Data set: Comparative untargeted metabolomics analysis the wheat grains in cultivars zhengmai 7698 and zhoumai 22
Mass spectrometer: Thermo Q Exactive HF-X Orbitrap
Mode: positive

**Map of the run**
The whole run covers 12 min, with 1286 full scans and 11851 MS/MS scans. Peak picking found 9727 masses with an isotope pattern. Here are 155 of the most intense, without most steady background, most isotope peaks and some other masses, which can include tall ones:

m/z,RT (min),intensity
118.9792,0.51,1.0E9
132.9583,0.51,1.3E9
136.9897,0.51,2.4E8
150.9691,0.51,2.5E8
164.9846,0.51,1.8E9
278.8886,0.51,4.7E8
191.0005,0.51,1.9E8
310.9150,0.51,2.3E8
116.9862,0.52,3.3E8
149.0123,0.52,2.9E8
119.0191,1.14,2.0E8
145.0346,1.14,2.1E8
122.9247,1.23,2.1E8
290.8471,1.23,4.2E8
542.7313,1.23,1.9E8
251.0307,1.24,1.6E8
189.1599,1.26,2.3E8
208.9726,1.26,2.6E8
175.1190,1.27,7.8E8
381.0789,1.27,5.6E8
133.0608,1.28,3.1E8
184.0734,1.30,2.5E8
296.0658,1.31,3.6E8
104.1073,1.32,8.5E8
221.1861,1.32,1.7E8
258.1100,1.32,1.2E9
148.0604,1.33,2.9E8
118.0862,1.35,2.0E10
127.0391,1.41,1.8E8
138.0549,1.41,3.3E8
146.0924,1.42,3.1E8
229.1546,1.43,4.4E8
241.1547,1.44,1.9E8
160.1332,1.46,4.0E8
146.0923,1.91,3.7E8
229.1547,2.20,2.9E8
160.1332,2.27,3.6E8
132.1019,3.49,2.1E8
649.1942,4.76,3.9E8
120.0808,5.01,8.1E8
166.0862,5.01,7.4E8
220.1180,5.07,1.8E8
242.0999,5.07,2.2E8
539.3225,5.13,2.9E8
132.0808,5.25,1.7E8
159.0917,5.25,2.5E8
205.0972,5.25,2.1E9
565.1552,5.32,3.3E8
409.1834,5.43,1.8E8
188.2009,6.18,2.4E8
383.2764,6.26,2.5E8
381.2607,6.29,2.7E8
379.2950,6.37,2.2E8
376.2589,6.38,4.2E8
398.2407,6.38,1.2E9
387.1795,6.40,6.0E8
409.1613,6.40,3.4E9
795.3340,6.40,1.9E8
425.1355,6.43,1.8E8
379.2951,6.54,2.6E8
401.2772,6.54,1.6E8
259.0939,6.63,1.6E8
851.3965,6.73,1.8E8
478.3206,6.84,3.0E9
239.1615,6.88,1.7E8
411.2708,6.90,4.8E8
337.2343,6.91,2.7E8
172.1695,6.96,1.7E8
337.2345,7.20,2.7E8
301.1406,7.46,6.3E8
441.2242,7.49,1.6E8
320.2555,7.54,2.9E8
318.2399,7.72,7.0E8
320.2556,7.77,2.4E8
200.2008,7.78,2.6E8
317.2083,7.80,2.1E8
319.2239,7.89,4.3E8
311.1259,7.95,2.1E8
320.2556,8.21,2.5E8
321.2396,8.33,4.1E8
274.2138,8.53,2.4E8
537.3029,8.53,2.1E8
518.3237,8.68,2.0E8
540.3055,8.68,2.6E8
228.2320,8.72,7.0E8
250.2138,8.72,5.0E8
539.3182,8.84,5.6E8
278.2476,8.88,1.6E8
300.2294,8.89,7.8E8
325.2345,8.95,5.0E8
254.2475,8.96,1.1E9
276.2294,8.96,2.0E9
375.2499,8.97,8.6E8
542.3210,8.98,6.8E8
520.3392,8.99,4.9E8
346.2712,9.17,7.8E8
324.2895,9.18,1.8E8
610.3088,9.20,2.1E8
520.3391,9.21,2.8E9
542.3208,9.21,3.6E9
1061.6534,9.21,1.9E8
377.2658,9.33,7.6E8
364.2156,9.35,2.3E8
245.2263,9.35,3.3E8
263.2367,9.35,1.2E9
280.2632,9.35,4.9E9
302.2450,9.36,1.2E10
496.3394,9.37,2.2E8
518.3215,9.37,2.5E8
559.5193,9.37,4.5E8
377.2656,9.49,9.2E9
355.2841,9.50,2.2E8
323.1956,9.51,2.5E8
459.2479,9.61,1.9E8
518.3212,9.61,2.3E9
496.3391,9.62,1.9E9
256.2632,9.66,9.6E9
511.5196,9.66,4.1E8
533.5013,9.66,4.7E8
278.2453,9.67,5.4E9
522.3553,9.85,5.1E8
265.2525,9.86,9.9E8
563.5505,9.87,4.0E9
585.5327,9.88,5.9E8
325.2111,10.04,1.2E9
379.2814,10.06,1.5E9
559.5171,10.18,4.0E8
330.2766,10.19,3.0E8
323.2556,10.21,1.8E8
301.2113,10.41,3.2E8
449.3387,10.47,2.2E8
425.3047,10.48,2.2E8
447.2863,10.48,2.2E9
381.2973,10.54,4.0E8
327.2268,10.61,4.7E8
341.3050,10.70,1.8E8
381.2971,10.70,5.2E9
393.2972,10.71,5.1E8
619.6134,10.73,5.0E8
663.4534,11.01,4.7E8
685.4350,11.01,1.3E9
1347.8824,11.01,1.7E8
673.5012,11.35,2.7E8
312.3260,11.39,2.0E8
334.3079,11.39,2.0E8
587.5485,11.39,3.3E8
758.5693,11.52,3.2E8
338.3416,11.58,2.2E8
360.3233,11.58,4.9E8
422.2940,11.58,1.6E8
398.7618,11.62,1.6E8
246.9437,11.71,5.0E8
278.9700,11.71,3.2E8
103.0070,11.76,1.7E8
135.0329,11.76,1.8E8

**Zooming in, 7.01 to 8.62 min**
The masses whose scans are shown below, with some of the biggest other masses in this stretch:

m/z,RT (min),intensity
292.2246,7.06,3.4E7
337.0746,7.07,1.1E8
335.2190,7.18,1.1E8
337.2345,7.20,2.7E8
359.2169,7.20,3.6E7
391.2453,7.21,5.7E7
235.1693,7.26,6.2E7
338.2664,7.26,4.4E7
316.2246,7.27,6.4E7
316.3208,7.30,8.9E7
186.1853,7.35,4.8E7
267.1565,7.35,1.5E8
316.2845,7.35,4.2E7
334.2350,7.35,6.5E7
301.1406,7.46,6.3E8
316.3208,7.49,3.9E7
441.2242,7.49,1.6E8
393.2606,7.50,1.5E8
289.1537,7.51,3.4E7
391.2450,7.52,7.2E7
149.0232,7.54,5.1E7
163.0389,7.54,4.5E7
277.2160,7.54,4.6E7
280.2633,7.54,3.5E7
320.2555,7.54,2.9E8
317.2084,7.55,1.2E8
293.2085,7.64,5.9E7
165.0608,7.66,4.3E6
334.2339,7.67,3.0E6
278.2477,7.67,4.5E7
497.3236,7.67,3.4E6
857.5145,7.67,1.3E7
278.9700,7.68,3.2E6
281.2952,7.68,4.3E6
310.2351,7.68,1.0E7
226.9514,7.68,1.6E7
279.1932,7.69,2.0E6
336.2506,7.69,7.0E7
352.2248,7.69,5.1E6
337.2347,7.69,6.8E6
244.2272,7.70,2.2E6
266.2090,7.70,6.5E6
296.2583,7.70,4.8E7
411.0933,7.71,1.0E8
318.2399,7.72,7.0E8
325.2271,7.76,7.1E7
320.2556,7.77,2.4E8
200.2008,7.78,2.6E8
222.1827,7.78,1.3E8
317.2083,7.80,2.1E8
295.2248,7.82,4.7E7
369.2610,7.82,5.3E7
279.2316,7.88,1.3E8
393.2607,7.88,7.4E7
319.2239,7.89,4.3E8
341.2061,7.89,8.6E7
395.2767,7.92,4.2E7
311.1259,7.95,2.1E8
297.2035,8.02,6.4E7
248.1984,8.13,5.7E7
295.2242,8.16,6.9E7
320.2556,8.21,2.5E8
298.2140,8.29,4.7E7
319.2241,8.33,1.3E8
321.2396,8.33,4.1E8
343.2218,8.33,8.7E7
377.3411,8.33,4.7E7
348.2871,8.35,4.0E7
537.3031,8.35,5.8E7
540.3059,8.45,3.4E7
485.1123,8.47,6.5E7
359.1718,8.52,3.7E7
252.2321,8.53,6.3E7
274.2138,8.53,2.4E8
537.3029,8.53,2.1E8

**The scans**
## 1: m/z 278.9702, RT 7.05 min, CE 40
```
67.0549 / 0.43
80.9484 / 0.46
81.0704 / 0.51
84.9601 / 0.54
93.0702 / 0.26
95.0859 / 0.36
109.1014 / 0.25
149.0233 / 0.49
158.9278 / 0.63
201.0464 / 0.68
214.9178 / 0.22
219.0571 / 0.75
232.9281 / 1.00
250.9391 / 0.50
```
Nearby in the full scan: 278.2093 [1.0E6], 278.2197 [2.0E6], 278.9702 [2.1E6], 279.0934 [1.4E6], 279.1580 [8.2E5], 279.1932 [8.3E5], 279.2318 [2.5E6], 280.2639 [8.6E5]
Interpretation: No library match. Formula: undetermined. Mass differences fit C2H4 to 250.9391, C2H6O to 232.9281. Small ions: 67.0549 C5H7+. The spectrum may be mixed.

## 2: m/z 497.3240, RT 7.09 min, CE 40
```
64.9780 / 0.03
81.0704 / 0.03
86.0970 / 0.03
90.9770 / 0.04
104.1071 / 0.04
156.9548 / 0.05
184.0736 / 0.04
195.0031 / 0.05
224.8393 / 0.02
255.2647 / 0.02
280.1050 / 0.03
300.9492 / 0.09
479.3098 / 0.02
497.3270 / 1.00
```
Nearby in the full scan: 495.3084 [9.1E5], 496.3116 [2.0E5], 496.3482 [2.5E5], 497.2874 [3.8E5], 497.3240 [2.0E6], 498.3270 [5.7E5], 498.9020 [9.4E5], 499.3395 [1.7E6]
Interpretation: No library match. Formula: undetermined. Small ions: 104.1071 C5H14NO+, 86.0970 C5H12N+, 81.0704 C6H9+.

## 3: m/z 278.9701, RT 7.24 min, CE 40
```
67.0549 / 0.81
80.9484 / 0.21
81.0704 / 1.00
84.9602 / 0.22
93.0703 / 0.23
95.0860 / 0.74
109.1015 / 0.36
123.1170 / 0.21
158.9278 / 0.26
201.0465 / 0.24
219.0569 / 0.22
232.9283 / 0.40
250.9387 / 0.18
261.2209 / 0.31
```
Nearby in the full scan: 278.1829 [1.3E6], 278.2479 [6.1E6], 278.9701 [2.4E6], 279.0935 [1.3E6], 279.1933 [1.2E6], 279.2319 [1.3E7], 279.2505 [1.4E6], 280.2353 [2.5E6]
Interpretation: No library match. Formula: undetermined. Mass differences fit C2H6O to 232.9283. Small ions: 67.0549 C5H7+. The spectrum may be mixed.

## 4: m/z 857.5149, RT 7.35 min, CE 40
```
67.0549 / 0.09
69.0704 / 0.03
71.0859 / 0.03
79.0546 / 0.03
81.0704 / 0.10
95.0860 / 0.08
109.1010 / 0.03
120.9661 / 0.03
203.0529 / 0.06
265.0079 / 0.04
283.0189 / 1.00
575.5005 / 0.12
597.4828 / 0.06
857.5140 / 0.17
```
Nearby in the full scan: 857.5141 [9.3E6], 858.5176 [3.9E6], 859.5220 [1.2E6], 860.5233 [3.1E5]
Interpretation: Ion C43H79NaO13P+, likely [M+Na]+ of C43H79O13P; structure open. (p = 0.98). Class: Glycerophospholipids.
Peak assignments:
67.0549 C5H7+
81.0704 C6H9+
95.0860 C7H11+
203.0529 C6H12NaO6+
283.0189 C6H13NaO9P+
575.5005 C35H68NaO4+
857.5140 precursor

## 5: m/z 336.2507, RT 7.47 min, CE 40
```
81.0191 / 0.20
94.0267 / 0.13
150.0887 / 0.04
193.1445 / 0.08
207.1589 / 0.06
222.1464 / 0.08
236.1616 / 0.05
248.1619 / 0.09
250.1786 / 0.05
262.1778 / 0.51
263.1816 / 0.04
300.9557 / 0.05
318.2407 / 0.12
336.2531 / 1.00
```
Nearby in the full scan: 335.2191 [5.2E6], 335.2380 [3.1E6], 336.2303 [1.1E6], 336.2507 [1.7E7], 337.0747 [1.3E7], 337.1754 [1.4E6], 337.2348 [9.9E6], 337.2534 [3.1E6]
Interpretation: Ion formula probably C18H35NNaO3+. This ion alone may not settle the call. (p = 0.78).
Peak assignments:
94.0267 C3H5NNaO+
150.0887 C7H13NNaO+
222.1464 C11H21NNaO2+
248.1619 C13H23NNaO2+ loss of C5H12O
250.1786 C13H25NNaO2+ loss of C5H10O
262.1778 C14H25NNaO2+ loss of C4H10O
318.2407 C18H33NNaO2+ loss of H2O
336.2531 precursor

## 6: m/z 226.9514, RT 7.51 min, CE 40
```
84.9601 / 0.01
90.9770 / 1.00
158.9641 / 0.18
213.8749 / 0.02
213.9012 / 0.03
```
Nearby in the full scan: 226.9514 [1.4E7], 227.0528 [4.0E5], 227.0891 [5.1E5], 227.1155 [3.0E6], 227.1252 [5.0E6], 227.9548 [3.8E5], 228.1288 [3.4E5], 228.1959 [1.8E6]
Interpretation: Reads as salt cluster ion. (p = 0.65)

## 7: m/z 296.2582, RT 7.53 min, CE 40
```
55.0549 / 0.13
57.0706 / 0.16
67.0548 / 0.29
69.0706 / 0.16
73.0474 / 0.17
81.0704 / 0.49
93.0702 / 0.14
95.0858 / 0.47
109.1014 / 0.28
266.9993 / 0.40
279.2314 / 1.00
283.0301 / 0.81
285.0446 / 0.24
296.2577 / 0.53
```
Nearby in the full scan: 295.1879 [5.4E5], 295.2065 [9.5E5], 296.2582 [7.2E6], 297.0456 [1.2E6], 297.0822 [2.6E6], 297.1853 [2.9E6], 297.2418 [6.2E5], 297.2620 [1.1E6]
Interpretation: Ion formula C18H34NO2+; adduct and structure open. (p = 0.99).
Peak assignments:
55.0549 C4H7+
57.0706 C4H9+
67.0548 C5H7+
69.0706 C5H9+
81.0704 C6H9+
93.0702 C7H9+
95.0858 C7H11+
109.1014 C8H13+
296.2577 precursor

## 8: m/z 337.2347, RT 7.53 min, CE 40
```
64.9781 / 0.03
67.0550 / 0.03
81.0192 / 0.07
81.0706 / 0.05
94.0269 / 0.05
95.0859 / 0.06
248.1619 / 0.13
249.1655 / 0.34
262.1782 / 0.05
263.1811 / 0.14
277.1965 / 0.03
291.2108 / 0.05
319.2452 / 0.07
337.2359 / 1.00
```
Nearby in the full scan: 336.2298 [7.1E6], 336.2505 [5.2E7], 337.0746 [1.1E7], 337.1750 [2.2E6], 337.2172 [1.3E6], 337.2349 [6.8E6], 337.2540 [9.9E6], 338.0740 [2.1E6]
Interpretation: Ion formula probably C18H34NaO4+. This spectrum alone may not be enough to confirm it. The spectrum may be mixed.

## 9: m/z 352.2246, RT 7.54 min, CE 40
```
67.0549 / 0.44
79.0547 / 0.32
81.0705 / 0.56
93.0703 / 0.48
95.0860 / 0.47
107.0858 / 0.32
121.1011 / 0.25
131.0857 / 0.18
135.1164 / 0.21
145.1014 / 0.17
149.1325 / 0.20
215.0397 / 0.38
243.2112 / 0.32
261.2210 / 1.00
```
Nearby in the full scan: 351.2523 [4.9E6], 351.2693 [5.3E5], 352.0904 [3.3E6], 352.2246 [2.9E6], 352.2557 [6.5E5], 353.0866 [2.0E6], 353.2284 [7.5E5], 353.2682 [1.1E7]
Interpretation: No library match. Formula: undetermined. Small ions: 149.1325 C11H17+, 145.1014 C11H13+, 131.0857 C10H11+, 121.1011 C9H13+, 107.0858 C8H11+, 95.0860 C7H11+, 93.0703 C7H9+, 81.0705 C6H9+, 79.0547 C6H7+, 67.0549 C5H7+. The spectrum may be mixed.

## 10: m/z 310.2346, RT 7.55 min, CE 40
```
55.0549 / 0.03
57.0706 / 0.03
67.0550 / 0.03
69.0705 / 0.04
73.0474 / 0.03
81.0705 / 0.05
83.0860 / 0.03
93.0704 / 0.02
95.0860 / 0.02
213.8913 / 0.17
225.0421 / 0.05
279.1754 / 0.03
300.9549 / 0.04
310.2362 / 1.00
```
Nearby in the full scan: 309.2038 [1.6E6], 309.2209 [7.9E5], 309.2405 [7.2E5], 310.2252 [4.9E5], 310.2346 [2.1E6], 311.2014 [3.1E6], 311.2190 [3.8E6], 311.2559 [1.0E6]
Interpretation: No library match. Formula: undetermined. Small ions: 95.0860 C7H11+, 93.0704 C7H9+, 83.0860 C6H11+, 81.0705 C6H9+, 69.0705 C5H9+, 67.0550 C5H7+, 57.0706 C4H9+, 55.0549 C4H7+.

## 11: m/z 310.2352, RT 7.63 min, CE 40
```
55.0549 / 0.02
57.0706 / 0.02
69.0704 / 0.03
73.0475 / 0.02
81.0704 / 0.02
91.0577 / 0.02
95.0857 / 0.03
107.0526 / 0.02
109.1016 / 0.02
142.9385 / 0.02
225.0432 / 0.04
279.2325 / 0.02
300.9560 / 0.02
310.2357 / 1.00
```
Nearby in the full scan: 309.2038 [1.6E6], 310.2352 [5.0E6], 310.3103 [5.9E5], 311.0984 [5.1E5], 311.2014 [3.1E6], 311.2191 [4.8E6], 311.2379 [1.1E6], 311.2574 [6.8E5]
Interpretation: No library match. Formula: undetermined. Small ions: 109.1016 C8H13+, 95.0857 C7H11+, 81.0704 C6H9+, 69.0704 C5H9+, 57.0706 C4H9+, 55.0549 C4H7+.

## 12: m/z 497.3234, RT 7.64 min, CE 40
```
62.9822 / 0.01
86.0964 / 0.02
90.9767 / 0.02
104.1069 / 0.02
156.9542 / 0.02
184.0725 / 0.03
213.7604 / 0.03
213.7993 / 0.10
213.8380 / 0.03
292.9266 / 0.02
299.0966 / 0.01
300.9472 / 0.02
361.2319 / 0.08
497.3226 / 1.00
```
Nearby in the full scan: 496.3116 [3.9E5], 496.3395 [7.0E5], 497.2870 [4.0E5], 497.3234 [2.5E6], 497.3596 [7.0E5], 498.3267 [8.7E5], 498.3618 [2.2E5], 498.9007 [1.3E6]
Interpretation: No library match. Formula: undetermined. Small ions: 104.1069 C5H14NO+, 86.0964 C5H12N+.

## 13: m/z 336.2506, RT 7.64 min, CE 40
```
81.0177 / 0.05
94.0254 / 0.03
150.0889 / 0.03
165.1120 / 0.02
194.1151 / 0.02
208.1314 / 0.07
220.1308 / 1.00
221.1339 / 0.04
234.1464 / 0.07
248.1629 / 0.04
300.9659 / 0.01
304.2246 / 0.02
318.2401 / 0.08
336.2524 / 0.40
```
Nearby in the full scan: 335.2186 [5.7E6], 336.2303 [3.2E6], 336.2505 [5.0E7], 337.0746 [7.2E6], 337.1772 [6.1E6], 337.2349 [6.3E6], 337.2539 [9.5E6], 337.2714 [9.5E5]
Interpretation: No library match. Candidate ion formulas, none certain: C15H34N3O5+ 0.28; C18H35NNaO3+ 0.11.

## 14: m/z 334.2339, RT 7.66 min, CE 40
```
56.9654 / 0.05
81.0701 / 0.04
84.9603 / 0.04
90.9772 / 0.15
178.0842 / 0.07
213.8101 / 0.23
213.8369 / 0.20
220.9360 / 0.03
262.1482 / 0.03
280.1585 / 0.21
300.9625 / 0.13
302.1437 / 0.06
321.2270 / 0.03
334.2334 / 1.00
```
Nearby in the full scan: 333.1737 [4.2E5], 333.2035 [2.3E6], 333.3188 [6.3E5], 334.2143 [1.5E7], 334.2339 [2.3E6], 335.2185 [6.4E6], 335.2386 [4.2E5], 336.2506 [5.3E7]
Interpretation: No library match. Formula: undetermined. Small ions: 81.0701 C6H9+. The spectrum may be mixed.

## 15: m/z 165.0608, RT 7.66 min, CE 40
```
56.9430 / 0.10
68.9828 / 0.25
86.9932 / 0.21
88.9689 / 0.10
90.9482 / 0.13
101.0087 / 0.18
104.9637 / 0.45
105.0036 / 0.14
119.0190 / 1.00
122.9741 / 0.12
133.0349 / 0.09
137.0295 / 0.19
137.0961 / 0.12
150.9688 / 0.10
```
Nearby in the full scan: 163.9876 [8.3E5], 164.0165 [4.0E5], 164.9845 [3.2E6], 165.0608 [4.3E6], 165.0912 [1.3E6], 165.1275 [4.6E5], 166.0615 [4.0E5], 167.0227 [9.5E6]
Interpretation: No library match. Formula: undetermined. Mass differences fit C2H6O to 119.0190. The spectrum may be mixed.

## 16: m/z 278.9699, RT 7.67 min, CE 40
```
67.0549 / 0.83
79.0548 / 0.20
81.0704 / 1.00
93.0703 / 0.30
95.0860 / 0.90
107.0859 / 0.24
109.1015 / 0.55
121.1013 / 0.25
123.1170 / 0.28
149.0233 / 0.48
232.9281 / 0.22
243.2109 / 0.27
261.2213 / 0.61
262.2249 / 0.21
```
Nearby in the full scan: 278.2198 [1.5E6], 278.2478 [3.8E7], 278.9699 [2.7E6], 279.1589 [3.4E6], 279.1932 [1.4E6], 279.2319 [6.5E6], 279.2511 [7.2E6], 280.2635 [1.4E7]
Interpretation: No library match. Formula: undetermined. Small ions: 67.0549 C5H7+. The spectrum may be mixed.

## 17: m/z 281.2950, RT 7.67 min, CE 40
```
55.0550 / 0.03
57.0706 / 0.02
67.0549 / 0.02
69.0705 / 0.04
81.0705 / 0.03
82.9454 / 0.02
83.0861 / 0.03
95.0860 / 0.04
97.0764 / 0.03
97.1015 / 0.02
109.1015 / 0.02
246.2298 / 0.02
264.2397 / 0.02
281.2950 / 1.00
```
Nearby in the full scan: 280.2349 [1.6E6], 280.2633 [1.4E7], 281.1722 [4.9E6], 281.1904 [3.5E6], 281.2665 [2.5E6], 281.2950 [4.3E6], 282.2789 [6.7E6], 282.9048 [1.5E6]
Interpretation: Ion formula probably C18H37N2+. This ion alone may not settle the call. (p = 0.88) The spectrum may be mixed.
Peak assignments:
55.0550 C4H7+
57.0706 C4H9+
67.0549 C5H7+
69.0705 C5H9+
81.0705 C6H9+
83.0861 C6H11+
95.0860 C7H11+
97.0764 C5H9N2+
97.1015 C7H13+
109.1015 C8H13+
281.2950 precursor

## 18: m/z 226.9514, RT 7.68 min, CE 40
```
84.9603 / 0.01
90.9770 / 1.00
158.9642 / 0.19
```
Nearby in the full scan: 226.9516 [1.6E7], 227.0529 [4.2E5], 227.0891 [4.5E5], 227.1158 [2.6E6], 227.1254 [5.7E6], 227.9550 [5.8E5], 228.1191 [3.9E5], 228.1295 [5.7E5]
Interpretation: Reads as salt cluster ion. A better scan would help confirm this. (p = 0.95)

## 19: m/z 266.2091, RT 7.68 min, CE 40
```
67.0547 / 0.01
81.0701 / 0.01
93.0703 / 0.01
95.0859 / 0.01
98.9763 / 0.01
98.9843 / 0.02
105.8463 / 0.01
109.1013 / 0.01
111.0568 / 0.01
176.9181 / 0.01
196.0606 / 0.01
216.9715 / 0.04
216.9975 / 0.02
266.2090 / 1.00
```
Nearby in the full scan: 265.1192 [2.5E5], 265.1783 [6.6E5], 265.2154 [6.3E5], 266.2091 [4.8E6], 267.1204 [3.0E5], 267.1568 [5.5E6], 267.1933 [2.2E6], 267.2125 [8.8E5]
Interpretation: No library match. Formula: undetermined.

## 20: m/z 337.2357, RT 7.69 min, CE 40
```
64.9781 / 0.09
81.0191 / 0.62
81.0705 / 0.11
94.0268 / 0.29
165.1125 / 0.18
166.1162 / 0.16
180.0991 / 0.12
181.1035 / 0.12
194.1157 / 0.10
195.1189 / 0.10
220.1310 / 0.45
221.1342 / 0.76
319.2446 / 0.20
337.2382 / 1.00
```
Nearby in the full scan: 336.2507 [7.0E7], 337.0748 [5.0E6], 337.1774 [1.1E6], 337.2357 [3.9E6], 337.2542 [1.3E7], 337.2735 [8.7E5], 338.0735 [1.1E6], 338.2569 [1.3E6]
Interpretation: Ion formula probably C20H33O4+. The spectrum may be mixed.

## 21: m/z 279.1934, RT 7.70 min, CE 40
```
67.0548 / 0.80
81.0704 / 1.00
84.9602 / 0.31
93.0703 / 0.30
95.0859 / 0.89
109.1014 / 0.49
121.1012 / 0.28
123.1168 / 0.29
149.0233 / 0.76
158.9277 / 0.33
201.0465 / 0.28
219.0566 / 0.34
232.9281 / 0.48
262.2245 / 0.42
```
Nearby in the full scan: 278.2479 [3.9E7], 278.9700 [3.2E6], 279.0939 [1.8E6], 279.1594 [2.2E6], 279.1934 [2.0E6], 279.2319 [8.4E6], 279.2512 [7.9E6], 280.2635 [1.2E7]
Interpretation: Ion formula probably C15H28NaO3+. (p = 0.55) The spectrum may be mixed.
Peak assignments:
67.0548 C5H7+
81.0704 C6H9+
93.0703 C7H9+
95.0859 C7H11+
109.1014 C8H13+
121.1012 C9H13+
123.1168 C9H15+

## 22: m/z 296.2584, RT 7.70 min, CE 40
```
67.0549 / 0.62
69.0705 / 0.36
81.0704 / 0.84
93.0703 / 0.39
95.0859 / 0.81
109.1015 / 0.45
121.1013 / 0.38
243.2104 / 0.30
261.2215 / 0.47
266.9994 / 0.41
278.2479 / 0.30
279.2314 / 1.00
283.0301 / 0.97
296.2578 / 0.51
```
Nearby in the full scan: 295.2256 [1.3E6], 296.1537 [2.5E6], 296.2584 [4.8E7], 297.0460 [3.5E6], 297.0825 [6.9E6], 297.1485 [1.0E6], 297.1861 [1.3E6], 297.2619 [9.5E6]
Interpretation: Ion formula C18H34NO2+; adduct and structure open. (p = 0.99).
Peak assignments:
67.0549 C5H7+
69.0705 C5H9+
81.0704 C6H9+
93.0703 C7H9+
95.0859 C7H11+
109.1015 C8H13+
121.1013 C9H13+
243.2104 C18H27+ loss of 2 H2O + NH3
261.2215 C18H29O+ loss of H2O + NH3
278.2479 C18H32NO+ loss of H2O
296.2578 precursor

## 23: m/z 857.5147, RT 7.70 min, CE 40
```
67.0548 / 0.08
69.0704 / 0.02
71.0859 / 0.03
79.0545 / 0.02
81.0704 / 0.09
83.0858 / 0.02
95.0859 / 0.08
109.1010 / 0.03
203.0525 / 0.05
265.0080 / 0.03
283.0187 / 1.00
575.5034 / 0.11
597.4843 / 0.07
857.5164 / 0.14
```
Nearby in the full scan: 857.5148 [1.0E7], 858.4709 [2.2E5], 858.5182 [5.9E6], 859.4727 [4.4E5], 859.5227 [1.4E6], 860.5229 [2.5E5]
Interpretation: Ion C43H79NaO13P+, likely [M+Na]+ of C43H79O13P; structure open. (p = 0.98).
Peak assignments:
67.0548 C5H7+
81.0704 C6H9+
95.0859 C7H11+
203.0525 C6H12NaO6+
283.0187 C6H13NaO9P+
857.5164 precursor

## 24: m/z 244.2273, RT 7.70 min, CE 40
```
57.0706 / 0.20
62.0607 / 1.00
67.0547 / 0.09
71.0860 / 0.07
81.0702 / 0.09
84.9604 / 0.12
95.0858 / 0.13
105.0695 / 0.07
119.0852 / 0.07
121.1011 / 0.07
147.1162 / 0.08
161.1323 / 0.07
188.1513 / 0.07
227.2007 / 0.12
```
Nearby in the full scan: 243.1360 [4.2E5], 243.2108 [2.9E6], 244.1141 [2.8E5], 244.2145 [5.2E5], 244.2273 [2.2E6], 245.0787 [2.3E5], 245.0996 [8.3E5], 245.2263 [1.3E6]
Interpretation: N-acylethanolamine; NAE 12:0; C14H29NO2; [M+H]+.
Peak assignments:
57.0706 C4H9+
62.0607 C2H8NO+
67.0547 C5H7+
71.0860 C5H11+
81.0702 C6H9+
95.0858 C7H11+
105.0695 C8H9+
119.0852 C9H11+
121.1011 C9H13+
227.2007 C14H27O2+ loss of NH3

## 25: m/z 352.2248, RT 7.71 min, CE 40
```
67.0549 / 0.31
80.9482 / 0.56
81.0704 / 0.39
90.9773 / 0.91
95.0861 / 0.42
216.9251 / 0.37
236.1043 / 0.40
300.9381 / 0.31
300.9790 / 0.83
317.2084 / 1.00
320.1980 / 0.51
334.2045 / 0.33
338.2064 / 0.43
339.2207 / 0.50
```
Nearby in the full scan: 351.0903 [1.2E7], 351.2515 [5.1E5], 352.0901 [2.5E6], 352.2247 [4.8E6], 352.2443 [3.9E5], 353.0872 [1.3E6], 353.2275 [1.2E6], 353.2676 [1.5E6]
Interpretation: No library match. Formula: undetermined. Small ions: 95.0861 C7H11+, 81.0704 C6H9+, 67.0549 C5H7+.

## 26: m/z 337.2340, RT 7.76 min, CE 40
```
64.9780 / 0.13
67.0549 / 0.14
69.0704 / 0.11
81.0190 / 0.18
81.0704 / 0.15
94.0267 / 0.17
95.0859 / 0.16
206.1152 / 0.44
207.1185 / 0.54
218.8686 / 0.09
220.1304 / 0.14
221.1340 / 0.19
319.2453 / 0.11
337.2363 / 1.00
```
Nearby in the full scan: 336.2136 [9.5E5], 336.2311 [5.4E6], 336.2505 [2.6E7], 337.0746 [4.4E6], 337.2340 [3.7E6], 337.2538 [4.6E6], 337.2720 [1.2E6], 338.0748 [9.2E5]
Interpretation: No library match. Formula: undetermined. Small ions: 95.0859 C7H11+, 81.0704 C6H9+, 69.0704 C5H9+, 67.0549 C5H7+. The spectrum may be mixed.

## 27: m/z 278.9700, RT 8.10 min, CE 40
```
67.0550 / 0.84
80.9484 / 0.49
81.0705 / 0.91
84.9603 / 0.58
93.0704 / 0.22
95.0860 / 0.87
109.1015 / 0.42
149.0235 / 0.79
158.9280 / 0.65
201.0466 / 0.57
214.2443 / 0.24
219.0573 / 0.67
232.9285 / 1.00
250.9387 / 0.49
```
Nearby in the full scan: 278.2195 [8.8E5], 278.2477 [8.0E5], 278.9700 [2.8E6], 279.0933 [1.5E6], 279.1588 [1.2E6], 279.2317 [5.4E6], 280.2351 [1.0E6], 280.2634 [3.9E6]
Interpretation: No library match. Formula: undetermined. Mass differences fit C2H4 to 250.9387, C2H6O to 232.9285. Small ions: 67.0550 C5H7+. The spectrum may be mixed.

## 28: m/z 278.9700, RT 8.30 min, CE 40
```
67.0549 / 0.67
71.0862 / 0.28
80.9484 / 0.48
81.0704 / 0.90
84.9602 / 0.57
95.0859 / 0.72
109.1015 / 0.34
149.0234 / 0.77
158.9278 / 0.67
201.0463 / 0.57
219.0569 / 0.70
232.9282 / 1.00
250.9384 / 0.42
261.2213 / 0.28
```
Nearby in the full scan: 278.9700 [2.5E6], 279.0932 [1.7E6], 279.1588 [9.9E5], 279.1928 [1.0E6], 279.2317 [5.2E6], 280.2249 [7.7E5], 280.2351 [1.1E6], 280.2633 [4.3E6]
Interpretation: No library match. Formula: undetermined. Mass differences fit C2H4 to 250.9384, C2H6O to 232.9282. Small ions: 71.0862 C5H11+, 67.0549 C5H7+. The spectrum may be mixed.

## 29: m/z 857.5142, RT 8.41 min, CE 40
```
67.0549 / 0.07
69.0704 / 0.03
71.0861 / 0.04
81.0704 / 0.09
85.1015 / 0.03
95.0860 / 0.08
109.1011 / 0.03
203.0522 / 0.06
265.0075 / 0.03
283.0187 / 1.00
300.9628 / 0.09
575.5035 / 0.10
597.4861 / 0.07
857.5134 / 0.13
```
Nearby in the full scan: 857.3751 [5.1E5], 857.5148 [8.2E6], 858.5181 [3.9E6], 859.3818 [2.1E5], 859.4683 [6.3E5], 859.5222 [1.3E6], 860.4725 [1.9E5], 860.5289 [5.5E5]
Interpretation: Ion C43H79NaO13P+, likely [M+Na]+ of C43H79O13P; structure open. (p = 0.97).
Peak assignments:
67.0549 C5H7+
71.0861 C5H11+
81.0704 C6H9+
95.0860 C7H11+
283.0187 C6H13NaO9P+
857.5134 precursor

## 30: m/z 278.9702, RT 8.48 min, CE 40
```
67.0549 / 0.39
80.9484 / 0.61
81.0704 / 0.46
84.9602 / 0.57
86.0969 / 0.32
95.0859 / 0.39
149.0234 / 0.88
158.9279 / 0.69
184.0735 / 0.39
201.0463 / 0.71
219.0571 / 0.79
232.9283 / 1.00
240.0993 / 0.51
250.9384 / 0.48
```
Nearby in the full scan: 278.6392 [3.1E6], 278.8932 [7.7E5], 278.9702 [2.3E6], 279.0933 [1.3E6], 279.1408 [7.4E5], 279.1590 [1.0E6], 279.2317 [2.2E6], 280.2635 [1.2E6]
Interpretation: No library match. Formula: undetermined. Mass differences fit C2H6O to 232.9283. Small ions: 67.0549 C5H7+. The spectrum may be mixed.

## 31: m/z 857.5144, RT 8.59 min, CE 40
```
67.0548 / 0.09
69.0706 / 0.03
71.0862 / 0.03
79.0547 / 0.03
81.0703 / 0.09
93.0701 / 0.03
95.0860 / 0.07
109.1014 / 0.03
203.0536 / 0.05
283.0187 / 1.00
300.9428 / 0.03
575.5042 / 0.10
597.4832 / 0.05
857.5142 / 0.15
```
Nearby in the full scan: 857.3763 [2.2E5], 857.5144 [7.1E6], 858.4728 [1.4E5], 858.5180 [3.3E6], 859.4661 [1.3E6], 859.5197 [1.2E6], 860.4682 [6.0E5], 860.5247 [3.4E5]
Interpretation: Ion C43H79NaO13P+, likely [M+Na]+ of C43H79O13P; structure open. (p = 0.98). Class: Glycerophospholipids.
Peak assignments:
67.0548 C5H7+
81.0703 C6H9+
95.0860 C7H11+
203.0536 C6H12NaO6+
283.0187 C6H13NaO9P+
857.5142 precursor

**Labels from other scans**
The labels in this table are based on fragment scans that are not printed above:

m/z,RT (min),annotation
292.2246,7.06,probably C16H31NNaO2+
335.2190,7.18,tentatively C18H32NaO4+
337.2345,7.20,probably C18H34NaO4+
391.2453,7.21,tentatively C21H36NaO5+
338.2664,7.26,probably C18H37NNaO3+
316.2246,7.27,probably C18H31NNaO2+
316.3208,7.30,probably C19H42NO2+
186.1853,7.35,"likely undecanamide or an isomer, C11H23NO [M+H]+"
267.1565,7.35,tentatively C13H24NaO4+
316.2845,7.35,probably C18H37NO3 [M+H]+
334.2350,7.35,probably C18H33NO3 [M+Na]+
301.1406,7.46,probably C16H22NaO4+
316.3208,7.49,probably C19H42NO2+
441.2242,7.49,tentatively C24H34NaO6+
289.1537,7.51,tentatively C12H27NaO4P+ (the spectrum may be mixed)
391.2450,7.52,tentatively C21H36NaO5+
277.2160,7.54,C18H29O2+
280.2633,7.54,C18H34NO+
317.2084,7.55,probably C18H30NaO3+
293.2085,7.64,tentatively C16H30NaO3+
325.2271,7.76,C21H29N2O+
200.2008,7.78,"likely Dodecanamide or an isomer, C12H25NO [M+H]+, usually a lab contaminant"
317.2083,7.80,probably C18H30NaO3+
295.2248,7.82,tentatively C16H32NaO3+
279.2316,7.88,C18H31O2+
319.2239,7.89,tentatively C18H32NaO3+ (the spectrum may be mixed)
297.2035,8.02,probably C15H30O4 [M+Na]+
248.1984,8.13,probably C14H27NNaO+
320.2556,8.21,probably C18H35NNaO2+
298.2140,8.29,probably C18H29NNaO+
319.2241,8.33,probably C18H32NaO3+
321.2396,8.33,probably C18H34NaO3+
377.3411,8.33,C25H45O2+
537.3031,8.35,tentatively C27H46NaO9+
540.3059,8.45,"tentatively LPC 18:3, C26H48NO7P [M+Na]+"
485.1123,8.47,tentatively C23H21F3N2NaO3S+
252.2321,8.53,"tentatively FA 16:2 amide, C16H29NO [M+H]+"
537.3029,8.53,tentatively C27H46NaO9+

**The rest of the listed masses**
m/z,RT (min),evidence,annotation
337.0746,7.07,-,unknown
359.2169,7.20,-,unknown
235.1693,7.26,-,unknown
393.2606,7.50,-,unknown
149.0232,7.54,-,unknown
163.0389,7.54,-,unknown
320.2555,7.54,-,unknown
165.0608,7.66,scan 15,unknown
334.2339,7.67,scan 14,unknown
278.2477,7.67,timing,probably [M+H-H2O]+ of the molecule that gives 296.2583 (C18H33NO2)
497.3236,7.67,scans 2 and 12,unknown
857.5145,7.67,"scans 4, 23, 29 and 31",probably C43H79O13P [M+Na]+
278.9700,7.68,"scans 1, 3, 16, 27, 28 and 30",unknown
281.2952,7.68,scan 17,tentatively C18H37N2+ (the spectrum may be mixed)
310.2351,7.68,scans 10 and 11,unknown
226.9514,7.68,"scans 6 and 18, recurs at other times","probably a salt cluster ion (perhaps background, or a peak's tail)"
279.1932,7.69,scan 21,tentatively C15H28NaO3+ (the spectrum may be mixed)
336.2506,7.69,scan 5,tentatively C18H35NNaO3+
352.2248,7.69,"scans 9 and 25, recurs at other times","unknown (perhaps background, or a peak's tail)"
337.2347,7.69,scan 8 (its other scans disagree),tentatively C18H34NaO4+ (the spectrum may be mixed)
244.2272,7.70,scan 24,"NAE 12:0, C14H29NO2 [M+H]+"
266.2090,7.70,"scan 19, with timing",probably [M+Na]+ of the molecule that gives 244.2272 (NAE 12:0)
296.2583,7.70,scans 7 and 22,"C18H34NO2+, which with 318.2399 and 278.2477 fits [M+H]+ of C18H33NO2"
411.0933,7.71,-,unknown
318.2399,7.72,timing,probably [M+Na]+ of the molecule that gives 296.2583 (C18H33NO2)
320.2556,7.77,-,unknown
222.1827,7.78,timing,"probably [M+Na]+ of the molecule that gives 200.2008 (likely Dodecanamide or an isomer), usually a lab contaminant"
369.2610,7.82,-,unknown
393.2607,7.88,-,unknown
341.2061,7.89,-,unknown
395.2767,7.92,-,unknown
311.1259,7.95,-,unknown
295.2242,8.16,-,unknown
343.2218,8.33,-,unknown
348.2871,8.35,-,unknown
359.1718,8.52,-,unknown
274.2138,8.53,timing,probably [M+Na]+ of the molecule that gives 252.2321 (tentatively FA 16:2 amide)

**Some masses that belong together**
- At 7.70 min, 2 masses probably come from one molecule, NAE 12:0 (C14H29NO2): 244.2272 [M+H]+ and 266.2090 [M+Na]+.
- At 7.70 min, 3 masses probably come from one molecule, C18H33NO2: 296.2583 [M+H]+, 318.2399 [M+Na]+ and 278.2477 [M+H-H2O]+.
- At 7.78 min, 2 masses probably come from one molecule, likely Dodecanamide or an isomer (C12H25NO), usually a lab contaminant: 200.2008 [M+H]+ and 222.1827 [M+Na]+.
- At 8.53 min, 2 masses probably come from one molecule, tentatively FA 16:2 amide (C16H29NO): 252.2321 [M+H]+ and 274.2138 [M+Na]+.